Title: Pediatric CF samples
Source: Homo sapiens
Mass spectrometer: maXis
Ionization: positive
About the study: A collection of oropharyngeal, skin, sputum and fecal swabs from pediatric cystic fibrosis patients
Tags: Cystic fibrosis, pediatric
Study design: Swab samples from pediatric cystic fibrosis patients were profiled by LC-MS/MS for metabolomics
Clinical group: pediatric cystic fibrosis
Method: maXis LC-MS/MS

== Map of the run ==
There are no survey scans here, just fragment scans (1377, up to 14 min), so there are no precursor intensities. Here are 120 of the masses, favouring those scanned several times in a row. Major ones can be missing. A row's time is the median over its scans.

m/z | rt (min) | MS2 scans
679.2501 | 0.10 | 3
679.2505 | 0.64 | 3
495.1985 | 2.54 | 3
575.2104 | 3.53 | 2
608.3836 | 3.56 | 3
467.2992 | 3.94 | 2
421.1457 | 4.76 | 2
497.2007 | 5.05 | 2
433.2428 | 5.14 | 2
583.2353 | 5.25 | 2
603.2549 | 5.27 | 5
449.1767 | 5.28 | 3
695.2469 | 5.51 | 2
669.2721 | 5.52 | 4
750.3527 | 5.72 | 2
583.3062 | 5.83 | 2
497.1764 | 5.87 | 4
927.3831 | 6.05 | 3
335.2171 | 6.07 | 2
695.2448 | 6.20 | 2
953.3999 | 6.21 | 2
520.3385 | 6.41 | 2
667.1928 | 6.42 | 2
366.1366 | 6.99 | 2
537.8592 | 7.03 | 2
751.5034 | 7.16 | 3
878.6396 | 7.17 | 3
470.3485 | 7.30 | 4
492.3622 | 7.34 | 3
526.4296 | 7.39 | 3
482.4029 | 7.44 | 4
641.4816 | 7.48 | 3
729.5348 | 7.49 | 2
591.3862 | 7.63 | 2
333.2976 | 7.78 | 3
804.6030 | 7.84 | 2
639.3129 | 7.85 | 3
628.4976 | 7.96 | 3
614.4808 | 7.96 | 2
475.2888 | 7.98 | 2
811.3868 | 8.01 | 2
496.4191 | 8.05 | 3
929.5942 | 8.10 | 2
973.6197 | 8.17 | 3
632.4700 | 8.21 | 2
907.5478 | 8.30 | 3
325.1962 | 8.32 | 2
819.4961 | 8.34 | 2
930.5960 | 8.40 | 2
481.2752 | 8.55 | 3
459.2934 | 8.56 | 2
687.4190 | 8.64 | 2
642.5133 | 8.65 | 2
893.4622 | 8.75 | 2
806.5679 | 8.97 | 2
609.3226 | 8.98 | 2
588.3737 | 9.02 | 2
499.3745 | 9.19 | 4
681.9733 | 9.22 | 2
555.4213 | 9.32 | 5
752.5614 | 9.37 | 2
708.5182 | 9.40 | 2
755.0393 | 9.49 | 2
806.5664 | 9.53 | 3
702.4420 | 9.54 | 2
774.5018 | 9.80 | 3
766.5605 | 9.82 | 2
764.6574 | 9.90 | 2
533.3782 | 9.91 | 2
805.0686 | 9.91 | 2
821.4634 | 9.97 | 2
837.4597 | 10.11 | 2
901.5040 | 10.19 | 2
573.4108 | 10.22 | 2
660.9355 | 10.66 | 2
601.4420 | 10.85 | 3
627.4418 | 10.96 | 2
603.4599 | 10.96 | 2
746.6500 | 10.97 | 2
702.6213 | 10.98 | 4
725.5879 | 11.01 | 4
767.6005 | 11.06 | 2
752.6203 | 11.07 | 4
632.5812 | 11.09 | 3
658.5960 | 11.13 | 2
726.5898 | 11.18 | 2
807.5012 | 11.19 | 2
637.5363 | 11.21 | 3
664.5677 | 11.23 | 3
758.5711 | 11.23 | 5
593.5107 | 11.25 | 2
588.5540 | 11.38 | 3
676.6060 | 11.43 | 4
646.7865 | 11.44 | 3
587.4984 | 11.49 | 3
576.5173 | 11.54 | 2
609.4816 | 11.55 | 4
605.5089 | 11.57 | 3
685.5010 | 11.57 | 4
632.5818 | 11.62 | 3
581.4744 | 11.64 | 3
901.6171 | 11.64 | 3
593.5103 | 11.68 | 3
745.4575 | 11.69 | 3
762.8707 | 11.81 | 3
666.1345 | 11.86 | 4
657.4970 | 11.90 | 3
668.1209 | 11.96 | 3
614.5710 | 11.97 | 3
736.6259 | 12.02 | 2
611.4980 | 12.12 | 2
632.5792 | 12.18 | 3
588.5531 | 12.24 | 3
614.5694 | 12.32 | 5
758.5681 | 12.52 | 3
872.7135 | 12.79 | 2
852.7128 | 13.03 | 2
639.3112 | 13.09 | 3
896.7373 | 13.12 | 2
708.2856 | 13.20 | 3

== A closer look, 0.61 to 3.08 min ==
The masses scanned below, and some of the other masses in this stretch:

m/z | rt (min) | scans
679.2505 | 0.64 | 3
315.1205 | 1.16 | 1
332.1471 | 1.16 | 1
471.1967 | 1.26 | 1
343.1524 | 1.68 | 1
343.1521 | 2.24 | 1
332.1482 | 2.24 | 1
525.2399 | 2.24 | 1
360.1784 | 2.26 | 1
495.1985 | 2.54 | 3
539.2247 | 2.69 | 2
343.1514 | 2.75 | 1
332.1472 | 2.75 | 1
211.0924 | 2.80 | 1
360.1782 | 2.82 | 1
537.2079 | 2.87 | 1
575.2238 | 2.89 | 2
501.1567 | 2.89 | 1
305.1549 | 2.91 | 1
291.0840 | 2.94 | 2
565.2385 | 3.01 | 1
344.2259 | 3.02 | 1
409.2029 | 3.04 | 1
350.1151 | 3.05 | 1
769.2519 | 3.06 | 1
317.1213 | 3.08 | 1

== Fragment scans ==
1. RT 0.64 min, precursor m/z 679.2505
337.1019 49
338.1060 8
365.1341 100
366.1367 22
Candidate ion formulas, none certain: C26H44N2NaO17+, score 0.08.

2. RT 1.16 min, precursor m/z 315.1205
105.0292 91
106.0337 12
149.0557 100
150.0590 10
Ion formula C18H19O5+; adduct and structure open. This scan alone may not settle the call. Much of the strong signal is not assigned to this ion.

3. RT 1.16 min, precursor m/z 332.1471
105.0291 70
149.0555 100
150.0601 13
Ion formula probably C18H22NO5+. This ion alone may not settle the call. Much of the strong signal is not assigned to this ion.

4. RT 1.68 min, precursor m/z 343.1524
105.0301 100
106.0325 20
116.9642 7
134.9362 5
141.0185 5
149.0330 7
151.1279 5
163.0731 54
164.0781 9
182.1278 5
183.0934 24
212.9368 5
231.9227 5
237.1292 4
Ion formula C20H23O5+; adduct and structure open. This scan alone may not settle the call. Much of the strong signal is not assigned to this ion.

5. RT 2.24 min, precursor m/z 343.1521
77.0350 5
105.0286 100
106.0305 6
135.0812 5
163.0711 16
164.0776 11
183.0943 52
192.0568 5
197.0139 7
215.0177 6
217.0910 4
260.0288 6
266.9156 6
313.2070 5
Ion formula C20H23O5+; adduct and structure open. This scan alone may not settle the call. Much of the strong signal is not assigned to this ion.

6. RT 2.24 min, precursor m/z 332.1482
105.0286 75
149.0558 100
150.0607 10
Ion formula C18H22NO5+; adduct and structure open. This ion alone may not settle the call. Much of the strong signal is not assigned to this ion.

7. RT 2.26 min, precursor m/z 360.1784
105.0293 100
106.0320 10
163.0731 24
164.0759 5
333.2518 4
Ion formula probably C20H26NO5+. This scan alone may not settle the call. Much of the strong signal is not assigned to this ion.

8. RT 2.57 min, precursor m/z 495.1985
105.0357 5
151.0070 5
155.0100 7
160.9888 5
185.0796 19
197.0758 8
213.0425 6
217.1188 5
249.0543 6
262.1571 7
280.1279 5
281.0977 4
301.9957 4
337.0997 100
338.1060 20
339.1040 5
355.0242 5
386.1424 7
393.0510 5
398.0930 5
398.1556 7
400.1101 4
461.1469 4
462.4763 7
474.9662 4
No annotation.

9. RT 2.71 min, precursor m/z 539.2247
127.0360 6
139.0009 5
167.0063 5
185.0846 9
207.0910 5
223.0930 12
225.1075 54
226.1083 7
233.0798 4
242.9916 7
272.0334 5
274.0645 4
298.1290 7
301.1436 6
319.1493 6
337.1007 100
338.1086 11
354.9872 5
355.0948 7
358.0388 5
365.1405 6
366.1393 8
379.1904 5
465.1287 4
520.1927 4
Ion formula probably C28H36NaO9+. This scan alone may not settle the call. Much of the strong signal is not assigned to this ion.

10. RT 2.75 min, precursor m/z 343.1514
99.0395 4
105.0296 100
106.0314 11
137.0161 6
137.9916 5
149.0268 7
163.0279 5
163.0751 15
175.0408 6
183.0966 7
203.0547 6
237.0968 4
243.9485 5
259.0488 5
Ion formula C20H23O5+; adduct and structure open. This scan alone may not settle the call. Much of the strong signal is not assigned to this ion.

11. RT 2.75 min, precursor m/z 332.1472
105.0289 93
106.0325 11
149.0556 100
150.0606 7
Ion formula C18H22NO5+; adduct and structure open. This scan alone may not settle the call. Much of the strong signal is not assigned to this ion.

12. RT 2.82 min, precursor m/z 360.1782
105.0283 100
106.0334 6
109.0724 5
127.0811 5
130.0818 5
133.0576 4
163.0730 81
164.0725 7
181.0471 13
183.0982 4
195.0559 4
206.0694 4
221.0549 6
Ion formula probably C20H26NO5+. Much of the strong signal is not assigned to this ion.

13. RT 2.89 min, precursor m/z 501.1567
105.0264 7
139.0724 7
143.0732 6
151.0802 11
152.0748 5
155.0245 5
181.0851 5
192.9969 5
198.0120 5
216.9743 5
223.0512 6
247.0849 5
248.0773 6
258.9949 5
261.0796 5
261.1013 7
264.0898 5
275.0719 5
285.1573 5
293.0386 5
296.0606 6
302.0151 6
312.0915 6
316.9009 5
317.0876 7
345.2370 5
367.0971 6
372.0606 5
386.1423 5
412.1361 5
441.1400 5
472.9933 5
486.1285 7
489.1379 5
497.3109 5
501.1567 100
Ion formula probably C20H30NaO13+. This ion alone may not settle the call.

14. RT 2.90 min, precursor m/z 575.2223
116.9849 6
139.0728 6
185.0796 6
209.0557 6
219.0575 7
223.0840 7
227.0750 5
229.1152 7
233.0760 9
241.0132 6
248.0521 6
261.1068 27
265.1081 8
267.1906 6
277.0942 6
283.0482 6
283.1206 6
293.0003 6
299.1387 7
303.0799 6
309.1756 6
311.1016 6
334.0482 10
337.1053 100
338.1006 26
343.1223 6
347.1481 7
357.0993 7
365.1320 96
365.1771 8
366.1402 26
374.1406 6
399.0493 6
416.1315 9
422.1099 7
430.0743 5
Ion formula probably C31H36NaO9+. This scan alone may not settle the call.

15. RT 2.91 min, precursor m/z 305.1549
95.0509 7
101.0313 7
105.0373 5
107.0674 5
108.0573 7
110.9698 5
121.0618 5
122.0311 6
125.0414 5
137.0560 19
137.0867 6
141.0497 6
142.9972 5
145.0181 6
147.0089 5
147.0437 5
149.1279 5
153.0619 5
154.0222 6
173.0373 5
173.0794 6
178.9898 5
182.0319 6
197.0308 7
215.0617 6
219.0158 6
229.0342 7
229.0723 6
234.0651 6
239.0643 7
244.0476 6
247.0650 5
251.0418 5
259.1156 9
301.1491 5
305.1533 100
Not annotated.

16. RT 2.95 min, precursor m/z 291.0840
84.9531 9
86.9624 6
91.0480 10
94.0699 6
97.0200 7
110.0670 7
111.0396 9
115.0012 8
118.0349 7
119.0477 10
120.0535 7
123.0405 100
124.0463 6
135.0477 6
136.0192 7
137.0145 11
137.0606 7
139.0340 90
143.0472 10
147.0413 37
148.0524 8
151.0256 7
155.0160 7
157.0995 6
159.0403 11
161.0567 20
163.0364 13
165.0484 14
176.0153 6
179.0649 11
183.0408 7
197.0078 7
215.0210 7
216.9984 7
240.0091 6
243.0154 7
Ion formula C15H15O6+; adduct and structure open. This scan alone may not settle the call. Much of the strong signal is not assigned to this ion.

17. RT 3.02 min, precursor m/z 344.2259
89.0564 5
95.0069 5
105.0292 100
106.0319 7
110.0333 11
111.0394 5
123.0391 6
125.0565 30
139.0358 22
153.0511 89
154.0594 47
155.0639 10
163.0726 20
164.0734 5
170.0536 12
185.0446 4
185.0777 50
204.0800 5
Ion formula probably C14H34NO8+. This scan alone may not settle the call. Much of the strong signal is not assigned to this ion.

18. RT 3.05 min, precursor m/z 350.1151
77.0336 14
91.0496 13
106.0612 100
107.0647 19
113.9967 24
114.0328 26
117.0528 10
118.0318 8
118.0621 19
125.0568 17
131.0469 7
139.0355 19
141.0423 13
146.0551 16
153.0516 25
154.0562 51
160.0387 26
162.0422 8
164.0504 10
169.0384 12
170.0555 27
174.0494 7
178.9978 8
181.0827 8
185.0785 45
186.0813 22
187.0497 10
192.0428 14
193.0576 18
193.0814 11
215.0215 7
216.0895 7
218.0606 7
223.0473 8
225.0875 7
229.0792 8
Likely Ampicillin, CC1(C)SC2C(NC(=O)C(N)c3ccccc3)C(=O)N2C1C(=O)O or a close isomer (C16H19N3O4S, [M+H]+).
Fragment ions: 91.0496 C2H7N2O2+; 118.0318 C4H8NOS+; 141.0423 C6H7NO3+•; 146.0551 C4H8N3O3+; 154.0562 C7H10N2S+•; 160.0387 C9H6NO2+; 170.0555 C6H8N3O3+; 185.0785 C7H11N3O3+•; 187.0497 C10H7N2O2+; 192.0428 C5H10N3O3S+; 225.0875 C10H13N2O4+; 229.0792 C13H13N2S+

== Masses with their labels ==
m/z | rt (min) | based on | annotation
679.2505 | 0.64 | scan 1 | unknown
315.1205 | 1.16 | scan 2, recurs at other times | probably C18H19O5+ (the spectrum may be mixed) (perhaps background, or a peak's tail)
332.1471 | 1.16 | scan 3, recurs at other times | tentatively C18H22NO5+ (the spectrum may be mixed) (perhaps background, or a peak's tail)
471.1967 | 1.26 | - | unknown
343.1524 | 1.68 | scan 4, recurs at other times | probably C20H23O5+ (the spectrum may be mixed) (perhaps background, or a peak's tail)
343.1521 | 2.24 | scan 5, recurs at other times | probably C20H23O5+ (the spectrum may be mixed) (perhaps background, or a peak's tail)
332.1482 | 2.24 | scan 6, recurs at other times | probably C18H22NO5+ (the spectrum may be mixed) (perhaps background, or a peak's tail)
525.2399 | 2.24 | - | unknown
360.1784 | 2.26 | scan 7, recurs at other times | tentatively C20H26NO5+ (the spectrum may be mixed) (perhaps background, or a peak's tail)
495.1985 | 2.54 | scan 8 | unknown
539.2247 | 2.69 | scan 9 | tentatively C28H36NaO9+ (the spectrum may be mixed)
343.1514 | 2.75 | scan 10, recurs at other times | probably C20H23O5+ (the spectrum may be mixed) (perhaps background, or a peak's tail)
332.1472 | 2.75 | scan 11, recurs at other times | probably C18H22NO5+ (the spectrum may be mixed) (perhaps background, or a peak's tail)
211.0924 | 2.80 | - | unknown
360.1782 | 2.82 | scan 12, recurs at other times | tentatively C20H26NO5+ (the spectrum may be mixed) (perhaps background, or a peak's tail)
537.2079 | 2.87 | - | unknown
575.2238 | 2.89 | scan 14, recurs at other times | tentatively C31H36NaO9+ (perhaps background, or a peak's tail)
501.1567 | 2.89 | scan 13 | tentatively C20H30NaO13+
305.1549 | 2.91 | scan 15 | unknown
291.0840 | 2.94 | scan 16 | probably C15H15O6+ (the spectrum may be mixed)
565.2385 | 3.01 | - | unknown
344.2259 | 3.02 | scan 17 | tentatively C14H34NO8+ (the spectrum may be mixed)
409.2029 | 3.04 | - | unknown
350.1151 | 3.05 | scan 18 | likely Ampicillin or an isomer, C16H19N3O4S [M+H]+
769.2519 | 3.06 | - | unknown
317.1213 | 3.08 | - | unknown